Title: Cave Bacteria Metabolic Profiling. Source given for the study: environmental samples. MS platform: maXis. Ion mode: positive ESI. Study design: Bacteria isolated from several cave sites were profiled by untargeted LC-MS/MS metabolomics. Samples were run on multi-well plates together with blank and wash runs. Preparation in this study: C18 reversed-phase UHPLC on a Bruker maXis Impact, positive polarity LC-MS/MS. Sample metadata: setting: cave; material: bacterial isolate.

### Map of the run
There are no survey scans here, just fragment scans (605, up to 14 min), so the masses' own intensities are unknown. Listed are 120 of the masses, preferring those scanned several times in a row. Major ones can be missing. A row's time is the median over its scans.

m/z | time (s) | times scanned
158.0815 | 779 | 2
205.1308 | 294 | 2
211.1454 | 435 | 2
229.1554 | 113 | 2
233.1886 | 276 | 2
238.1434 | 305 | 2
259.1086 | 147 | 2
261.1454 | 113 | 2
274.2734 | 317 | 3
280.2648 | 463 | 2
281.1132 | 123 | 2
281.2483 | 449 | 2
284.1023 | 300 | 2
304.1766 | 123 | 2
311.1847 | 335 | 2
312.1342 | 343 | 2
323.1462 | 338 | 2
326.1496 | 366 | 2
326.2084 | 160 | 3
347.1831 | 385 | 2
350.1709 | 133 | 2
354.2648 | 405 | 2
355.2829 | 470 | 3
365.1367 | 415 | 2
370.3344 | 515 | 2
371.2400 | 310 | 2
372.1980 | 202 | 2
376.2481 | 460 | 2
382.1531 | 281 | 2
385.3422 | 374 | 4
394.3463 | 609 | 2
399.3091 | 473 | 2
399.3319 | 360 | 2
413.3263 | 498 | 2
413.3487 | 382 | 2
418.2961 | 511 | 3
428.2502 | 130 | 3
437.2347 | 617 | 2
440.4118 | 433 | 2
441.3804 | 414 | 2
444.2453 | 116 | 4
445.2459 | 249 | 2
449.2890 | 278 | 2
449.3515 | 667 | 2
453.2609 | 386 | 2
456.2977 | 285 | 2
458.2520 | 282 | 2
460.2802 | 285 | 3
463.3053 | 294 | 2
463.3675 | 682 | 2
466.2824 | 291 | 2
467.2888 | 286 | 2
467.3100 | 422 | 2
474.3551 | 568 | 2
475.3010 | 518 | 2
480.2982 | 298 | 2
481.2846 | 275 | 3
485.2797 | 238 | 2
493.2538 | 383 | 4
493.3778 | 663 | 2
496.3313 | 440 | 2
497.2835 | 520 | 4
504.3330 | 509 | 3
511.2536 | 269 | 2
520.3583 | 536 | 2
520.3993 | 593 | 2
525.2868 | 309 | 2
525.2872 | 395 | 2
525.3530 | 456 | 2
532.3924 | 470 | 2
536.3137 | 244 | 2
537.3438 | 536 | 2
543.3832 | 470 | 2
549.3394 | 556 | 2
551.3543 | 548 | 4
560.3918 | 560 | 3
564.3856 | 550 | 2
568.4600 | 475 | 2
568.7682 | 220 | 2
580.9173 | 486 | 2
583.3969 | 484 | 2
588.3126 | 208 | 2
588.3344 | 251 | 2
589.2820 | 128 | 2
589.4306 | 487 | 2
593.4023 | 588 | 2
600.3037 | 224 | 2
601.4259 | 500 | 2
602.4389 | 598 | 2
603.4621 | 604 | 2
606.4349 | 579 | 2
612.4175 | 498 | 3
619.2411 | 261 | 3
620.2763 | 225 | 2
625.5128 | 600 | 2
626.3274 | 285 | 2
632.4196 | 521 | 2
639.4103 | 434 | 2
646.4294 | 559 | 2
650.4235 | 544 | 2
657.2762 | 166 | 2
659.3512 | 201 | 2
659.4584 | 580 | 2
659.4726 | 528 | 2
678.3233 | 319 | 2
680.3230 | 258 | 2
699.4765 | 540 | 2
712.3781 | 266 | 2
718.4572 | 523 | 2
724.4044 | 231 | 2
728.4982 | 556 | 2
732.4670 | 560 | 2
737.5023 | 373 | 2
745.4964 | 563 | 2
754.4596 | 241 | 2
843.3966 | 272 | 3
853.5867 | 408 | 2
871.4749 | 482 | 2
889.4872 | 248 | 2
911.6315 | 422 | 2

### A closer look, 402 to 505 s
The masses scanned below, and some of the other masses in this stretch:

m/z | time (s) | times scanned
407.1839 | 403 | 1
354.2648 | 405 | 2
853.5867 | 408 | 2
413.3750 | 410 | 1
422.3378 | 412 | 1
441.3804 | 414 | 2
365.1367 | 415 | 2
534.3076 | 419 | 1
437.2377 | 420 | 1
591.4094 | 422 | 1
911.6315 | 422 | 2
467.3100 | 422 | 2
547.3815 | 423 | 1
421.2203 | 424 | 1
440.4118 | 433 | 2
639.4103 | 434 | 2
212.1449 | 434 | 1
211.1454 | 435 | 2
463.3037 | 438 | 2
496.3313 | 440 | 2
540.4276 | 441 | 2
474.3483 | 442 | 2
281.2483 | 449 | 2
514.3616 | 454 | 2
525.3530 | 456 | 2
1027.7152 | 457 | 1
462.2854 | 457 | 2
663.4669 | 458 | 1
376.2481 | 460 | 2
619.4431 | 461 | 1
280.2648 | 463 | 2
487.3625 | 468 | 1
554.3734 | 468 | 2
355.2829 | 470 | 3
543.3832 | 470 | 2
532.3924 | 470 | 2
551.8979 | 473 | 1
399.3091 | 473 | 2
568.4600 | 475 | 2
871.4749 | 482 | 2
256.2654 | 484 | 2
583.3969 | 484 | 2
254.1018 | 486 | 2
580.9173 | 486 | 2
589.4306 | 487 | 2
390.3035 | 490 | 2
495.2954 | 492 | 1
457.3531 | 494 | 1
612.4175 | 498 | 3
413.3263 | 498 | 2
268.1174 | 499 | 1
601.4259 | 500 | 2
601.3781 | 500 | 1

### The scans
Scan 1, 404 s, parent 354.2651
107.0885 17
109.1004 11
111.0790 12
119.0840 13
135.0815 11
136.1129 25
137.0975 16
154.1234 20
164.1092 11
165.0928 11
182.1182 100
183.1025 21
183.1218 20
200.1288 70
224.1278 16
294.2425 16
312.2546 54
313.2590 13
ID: Ion formula C20H36NO4+; adduct and structure open.
Annotated peaks:
- m/z 312.2546 C18H34NO3+ loss of C2H2O
- m/z 294.2425 C18H32NO2+ loss of C2H4O2
- m/z 224.1278 C12H18NO3+ loss of C8H18O
- m/z 200.1288 C10H18NO3+ loss of C10H18O
- m/z 183.1025 C10H15O3+ loss of C10H21NO
- m/z 182.1182 C10H16NO2+ loss of C10H20O2
- m/z 165.0928 C10H13O2+ loss of C10H23NO2
- m/z 154.1234 C9H16NO+
- m/z 137.0975 C9H13O+
- m/z 136.1129 C9H14N+
- m/z 135.0815 C9H11O+
- m/z 119.0840 C9H11+
- m/z 111.0790 C7H11O+
- m/z 109.1004 C8H13+

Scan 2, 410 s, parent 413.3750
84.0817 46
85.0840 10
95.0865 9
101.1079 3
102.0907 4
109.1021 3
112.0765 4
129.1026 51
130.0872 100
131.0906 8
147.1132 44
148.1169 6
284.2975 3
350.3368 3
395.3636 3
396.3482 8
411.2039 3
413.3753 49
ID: Level 3: C24H48N2O3 | [M+H]+ | Lys-C18:0 or isomer | CCCCCCCCCCCCCCCCCC(=O)NC(CCCCN)C(=O)O Chain, branch and double-bond positions are not determined.
Annotated peaks:
- m/z 413.3753 C24H49N2O3+ precursor
- m/z 147.1132 C6H15N2O2+
- m/z 130.0872 C6H12NO2+
- m/z 129.1026 C6H13N2O+
- m/z 112.0765 C6H10NO+
- m/z 109.1021 C8H13+
- m/z 102.0907 C5H12NO+
- m/z 101.1079 C5H13N2+
- m/z 95.0865 C7H11+
- m/z 84.0817 C5H10N+

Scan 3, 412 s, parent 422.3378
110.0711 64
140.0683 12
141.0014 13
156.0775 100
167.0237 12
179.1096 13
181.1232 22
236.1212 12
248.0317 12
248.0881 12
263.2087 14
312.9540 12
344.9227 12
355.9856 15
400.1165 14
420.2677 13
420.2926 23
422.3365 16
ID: [M+H]+ of C24H43N3O3; a weak lead is 3-(1H-imidazol-5-yl)-2-(octadecanoylamino)propanoic acid, CCCCCCCCCCCCCCCCCC(=O)NC(Cc1cnc[nH]1)C(=O)O or something close to it. Much of the strong signal is not assigned to this ion.

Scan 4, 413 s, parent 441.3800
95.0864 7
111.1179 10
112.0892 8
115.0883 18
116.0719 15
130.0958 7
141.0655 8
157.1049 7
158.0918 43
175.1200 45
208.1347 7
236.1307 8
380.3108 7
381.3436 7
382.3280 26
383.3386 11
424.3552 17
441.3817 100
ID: Level 3: C24H48N4O3 | [M+H]+ | CCCCCCCCCCCCCCCCCC(=O)NC(CCCN=C(N)N)C(=O)O or isomer Chain, branch and double-bond positions are not determined.
Annotated peaks:
- m/z 441.3817 C24H49N4O3+ precursor
- m/z 424.3552 C24H46N3O3+ loss of NH3
- m/z 383.3386 C21H43N4O2+ loss of C3H6O
- m/z 382.3280 C23H44NO3+ loss of CH5N3
- m/z 381.3436 C23H45N2O2+ loss of CH4N2O
- m/z 175.1200 C6H15N4O2+
- m/z 158.0918 C6H12N3O2+
- m/z 141.0655 C6H9N2O2+
- m/z 130.0958 C5H12N3O+
- m/z 116.0719 C5H10NO2+
- m/z 115.0883 C5H11N2O+
- m/z 95.0864 C7H11+

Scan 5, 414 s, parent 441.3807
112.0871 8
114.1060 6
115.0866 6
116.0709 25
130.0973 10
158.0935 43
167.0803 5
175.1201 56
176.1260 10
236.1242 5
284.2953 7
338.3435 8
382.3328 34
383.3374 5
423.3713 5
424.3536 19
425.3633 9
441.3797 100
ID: C24H48N4O3, [M+H]+: NC(N)=NCCCC(NC(=O)CCCCCCCCCCCCCCCCC)C(=O)O or an isomer (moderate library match). Branching and double-bond position are not determined by this spectrum.
Annotated peaks:
- m/z 441.3797 C24H49N4O3+ precursor
- m/z 424.3536 C24H46N3O3+ loss of NH3
- m/z 423.3713 C24H47N4O2+ loss of H2O
- m/z 382.3328 C23H44NO3+ loss of CH5N3
- m/z 338.3435 C22H44NO+ loss of C2H5N3O2
- m/z 284.2953 C18H38NO+ loss of C6H11N3O2
- m/z 175.1201 C6H15N4O2+
- m/z 158.0935 C6H12N3O2+
- m/z 130.0973 C5H12N3O+
- m/z 116.0709 C5H10NO2+
- m/z 115.0866 C5H11N2O+
- m/z 112.0871 C5H10N3+

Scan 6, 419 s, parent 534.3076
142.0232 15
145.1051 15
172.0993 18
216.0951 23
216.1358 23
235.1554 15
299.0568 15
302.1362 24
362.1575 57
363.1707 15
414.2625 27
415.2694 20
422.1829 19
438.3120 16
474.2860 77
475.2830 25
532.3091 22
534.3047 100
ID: Losses from the precursor: C2H4O2 to 474.2860. Formula: undetermined. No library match.

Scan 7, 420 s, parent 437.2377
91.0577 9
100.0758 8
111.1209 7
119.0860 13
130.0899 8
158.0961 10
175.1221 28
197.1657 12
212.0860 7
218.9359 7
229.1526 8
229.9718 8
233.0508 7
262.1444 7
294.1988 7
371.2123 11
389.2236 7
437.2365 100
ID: Formula: undetermined. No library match.

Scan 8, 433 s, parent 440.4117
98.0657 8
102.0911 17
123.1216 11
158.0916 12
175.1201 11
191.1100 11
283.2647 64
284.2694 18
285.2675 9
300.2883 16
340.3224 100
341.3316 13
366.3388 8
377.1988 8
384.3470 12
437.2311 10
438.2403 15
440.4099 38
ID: Losses from the precursor: C4H8 to 384.3470. Tentative formulas, best first: C27H54NO3+ 0.52. The first would be C27H53NO3 as [M+H]+. Assuming C27H54NO3+: peaks explained: 384.3470 C23H46NO3+, 366.3388 C23H44NO2+, 340.3224 C21H42NO2+, 300.2883 C18H38NO2+, 283.2647 C18H35O2+, 102.0911 C5H12NO+. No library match.

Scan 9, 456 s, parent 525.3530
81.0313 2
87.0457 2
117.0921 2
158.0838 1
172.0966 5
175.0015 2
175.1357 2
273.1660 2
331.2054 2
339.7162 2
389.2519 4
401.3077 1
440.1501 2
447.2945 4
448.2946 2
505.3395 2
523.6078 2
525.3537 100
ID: By mass alone: 87.0457 C4H7O2+. Tentative formulas, best first: C28H49N2O7+ 0.13. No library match.

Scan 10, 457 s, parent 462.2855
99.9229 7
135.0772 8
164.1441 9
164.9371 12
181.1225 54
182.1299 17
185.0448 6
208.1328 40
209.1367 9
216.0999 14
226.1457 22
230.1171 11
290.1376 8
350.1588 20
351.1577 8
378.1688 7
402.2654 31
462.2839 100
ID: Ion formula probably C26H40NO6+.
Annotated peaks:
- m/z 462.2839 C26H40NO6+ precursor
- m/z 402.2654 C24H36NO4+ loss of C2H4O2
- m/z 350.1588 C18H24NO6+ loss of C8H16
- m/z 290.1376 C16H20NO4+ loss of C10H20O2
- m/z 230.1171 C14H16NO2+
- m/z 226.1457 C12H20NO3+
- m/z 208.1328 C12H18NO2+
- m/z 185.0448 C8H9O5+
- m/z 181.1225 C11H17O2+
- m/z 164.1441 C11H18N+

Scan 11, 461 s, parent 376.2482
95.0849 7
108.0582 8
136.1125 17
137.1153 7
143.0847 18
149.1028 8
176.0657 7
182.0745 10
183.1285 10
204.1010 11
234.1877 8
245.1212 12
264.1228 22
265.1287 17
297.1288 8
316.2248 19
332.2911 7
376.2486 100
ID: Ion formula probably C22H34NO4+.

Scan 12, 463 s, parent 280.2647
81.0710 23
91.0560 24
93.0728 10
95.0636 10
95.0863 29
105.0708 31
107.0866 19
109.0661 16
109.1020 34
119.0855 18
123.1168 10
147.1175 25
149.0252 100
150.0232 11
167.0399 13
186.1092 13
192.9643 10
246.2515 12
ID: Ion formula probably C18H34NO+.
Annotated peaks:
- m/z 147.1175 C11H15+
- m/z 123.1168 C9H15+ loss of C9H19NO
- m/z 119.0855 C9H11+
- m/z 109.1020 C8H13+ loss of C10H21NO
- m/z 109.0661 C7H9O+ loss of C11H25N
- m/z 107.0866 C8H11+ loss of C10H23NO
- m/z 105.0708 C8H9+
- m/z 95.0863 C7H11+ loss of C11H23NO
- m/z 91.0560 C7H7+
- m/z 81.0710 C6H9+ loss of C12H25NO

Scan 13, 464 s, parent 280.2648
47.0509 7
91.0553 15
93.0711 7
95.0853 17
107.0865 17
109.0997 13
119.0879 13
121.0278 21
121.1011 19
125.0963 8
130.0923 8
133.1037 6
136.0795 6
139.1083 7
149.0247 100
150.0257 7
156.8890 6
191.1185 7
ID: Ion formula probably C18H34NO+.

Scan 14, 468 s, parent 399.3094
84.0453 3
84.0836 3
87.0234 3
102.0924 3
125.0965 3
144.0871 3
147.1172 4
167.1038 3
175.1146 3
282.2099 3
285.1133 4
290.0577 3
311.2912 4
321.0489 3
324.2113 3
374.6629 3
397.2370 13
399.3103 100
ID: By mass alone: 84.0453 C4H6NO+. Often a marker: 84.0453 (glutamate or glutamine fragment); isomers are possible. Formula: undetermined. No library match.

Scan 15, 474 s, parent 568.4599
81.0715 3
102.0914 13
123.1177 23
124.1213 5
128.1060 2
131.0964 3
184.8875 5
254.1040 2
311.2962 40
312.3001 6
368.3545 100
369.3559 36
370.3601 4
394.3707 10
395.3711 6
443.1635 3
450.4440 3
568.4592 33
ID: Likely formula C33H61NO6 ([M+H]+, ion C33H62NO6+).
Annotated peaks:
- m/z 568.4592 C33H62NO6+ precursor
- m/z 394.3707 C25H48NO2+ loss of C8H14O4
- m/z 368.3545 C23H46NO2+
- m/z 311.2962 C20H39O2+
- m/z 123.1177 C9H15+
- m/z 102.0914 C5H12NO+
Ranked candidates for C33H61NO6 [M+H]+:
- CCCCCCCCCCCCCCCCCC(=O)OCCN1C(C)(C)CC(OC(=O)CCC(=O)O)CC1(C)C (in silico): 0.22
- not listed: 0.78

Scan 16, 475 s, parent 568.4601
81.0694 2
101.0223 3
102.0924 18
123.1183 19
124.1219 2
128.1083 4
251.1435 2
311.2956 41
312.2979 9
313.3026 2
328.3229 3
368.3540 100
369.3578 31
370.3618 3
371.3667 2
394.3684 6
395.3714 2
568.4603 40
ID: Likely formula C33H61NO6 ([M+H]+, ion C33H62NO6+).
Annotated peaks:
- m/z 568.4603 C33H62NO6+ precursor
- m/z 394.3684 C25H48NO2+ loss of C8H14O4
- m/z 368.3540 C23H46NO2+
- m/z 311.2956 C20H39O2+
- m/z 123.1183 C9H15+
- m/z 102.0924 C5H12NO+
Ranked candidates for C33H61NO6 [M+H]+:
- CCCCCCCCCCCCCCCCCC(=O)OCCN1C(C)(C)CC(OC(=O)CCC(=O)O)CC1(C)C (in silico): 0.22
- not listed: 0.78

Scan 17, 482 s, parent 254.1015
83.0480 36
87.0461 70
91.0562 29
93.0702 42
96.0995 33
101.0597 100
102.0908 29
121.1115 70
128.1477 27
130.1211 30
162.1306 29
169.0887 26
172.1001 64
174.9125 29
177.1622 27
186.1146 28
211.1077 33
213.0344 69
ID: Formula: undetermined. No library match.

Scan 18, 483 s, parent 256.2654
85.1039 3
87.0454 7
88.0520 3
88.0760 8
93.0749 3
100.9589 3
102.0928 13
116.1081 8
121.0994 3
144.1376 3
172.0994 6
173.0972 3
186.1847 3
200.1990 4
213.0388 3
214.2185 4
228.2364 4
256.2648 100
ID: Losses from the precursor: C2H4 to 228.2364, C3H6 to 214.2185. By mass alone: 88.0760 C4H10NO+. Tentative formulas, best first: C16H34NO+ 0.21. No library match.

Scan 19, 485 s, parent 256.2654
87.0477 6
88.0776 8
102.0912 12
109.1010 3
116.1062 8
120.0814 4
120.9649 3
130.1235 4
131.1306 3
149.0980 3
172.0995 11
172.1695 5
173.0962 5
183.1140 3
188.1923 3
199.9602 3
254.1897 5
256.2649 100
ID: By mass alone: 88.0776 C4H10NO+. Formula: undetermined. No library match.

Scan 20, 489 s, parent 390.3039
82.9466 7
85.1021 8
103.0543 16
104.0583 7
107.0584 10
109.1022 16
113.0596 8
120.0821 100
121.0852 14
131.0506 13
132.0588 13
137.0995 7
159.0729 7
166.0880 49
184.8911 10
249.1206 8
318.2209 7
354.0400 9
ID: [M+H]+ of C24H39NO3; a weak lead is Phe-C15:0, CCCCCCCCCCCCCCC(=O)NC(Cc1ccccc1)C(=O)O or something close to it. Likely class: Carboxylic acids and derivatives.
Annotated peaks:
- m/z 166.0880 C9H12NO2+
- m/z 131.0506 C9H7O+
- m/z 120.0821 C8H10N+
- m/z 113.0596 C6H9O2+
- m/z 109.1022 C8H13+
- m/z 103.0543 C8H7+
- m/z 85.1021 C6H13+
Ranked candidates for C24H39NO3 [M+H]+:
- Phe-C15:0, CCCCCCCCCCCCCCC(=O)NC(Cc1ccccc1)C(=O)O: 0.10
- not listed: 0.90

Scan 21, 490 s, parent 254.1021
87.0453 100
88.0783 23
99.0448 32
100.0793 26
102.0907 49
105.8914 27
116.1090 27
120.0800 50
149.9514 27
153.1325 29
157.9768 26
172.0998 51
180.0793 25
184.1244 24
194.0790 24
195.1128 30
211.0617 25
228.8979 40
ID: By mass alone: 116.1090 C6H14NO+, 87.0453 C4H7O2+. Formula: undetermined. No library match.

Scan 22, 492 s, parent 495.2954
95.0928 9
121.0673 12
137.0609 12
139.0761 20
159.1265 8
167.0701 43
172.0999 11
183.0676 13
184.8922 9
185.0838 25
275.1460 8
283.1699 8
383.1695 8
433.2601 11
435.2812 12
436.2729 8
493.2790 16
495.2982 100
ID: Ion formula probably C28H39N4O4+. This spectrum alone may not be enough to confirm it.
Annotated peaks:
- m/z 495.2982 C28H39N4O4+ precursor
- m/z 433.2601 C26H33N4O2+ loss of C2H6O2
- m/z 383.1695 C20H23N4O4+ loss of C8H16
- m/z 283.1699 C19H23O2+
- m/z 275.1460 C20H19O+
- m/z 183.0676 C10H7N4+
- m/z 167.0701 C9H11O3+
- m/z 139.0761 C8H11O2+
- m/z 137.0609 C8H9O2+

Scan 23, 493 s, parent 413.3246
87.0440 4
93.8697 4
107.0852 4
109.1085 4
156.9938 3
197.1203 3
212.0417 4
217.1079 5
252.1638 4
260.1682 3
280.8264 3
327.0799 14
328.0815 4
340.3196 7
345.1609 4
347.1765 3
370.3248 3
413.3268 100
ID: By mass alone: 87.0440 C4H7O2+. Formula: undetermined. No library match.

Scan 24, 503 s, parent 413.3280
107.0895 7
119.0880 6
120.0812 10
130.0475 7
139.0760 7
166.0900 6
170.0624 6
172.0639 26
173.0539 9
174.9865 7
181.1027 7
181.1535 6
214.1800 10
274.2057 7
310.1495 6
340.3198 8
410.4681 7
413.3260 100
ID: By mass alone: 173.0539 C6H9N2O4+. Formula: undetermined. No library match.

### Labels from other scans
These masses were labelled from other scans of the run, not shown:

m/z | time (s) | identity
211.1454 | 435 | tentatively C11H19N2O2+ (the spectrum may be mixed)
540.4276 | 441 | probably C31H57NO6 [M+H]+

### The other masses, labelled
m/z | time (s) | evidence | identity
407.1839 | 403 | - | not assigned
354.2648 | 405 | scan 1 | C20H36NO4+
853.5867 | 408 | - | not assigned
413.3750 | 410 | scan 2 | tentatively Lys-C18:0 or an isomer, C24H48N2O3 [M+H]+
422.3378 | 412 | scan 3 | tentatively 3-(1H-imidazol-5-yl)-2-(octadecanoylamino)propanoic acid or an isomer, C24H43N3O3 [M+H]+ (the spectrum may be mixed)
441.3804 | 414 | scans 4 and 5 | tentatively CCCCCCCCCCCCCCCCCC(=O)NC(CCCN=C(N)N)C(=O)O or an isomer, C24H48N4O3 [M+H]+
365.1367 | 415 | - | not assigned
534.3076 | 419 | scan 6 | not assigned
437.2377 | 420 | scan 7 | not assigned
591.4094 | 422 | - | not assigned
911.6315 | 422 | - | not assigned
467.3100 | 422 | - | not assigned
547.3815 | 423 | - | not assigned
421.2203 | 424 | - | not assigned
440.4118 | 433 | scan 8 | not assigned
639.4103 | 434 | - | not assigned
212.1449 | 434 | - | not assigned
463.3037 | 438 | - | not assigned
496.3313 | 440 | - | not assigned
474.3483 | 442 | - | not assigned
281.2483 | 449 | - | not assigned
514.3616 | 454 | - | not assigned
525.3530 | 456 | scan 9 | not assigned
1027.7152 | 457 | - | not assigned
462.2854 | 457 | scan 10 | tentatively C26H40NO6+
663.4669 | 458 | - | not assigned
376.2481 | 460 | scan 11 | tentatively C22H34NO4+
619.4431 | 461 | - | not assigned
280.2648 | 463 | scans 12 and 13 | tentatively C18H34NO+
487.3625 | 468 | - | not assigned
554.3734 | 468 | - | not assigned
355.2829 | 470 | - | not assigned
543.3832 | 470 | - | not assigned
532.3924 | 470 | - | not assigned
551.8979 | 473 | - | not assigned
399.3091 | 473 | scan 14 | not assigned
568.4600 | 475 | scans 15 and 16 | probably C33H61NO6 [M+H]+
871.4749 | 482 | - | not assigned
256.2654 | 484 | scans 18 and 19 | not assigned
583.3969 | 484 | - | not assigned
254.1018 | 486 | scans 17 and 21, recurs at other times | not assigned (perhaps background, or a peak's tail)
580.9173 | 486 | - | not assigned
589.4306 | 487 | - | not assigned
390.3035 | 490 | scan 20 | tentatively Phe-C15:0 or an isomer, C24H39NO3 [M+H]+
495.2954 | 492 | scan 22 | tentatively C28H39N4O4+
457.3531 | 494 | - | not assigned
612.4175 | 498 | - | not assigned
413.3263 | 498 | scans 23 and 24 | not assigned
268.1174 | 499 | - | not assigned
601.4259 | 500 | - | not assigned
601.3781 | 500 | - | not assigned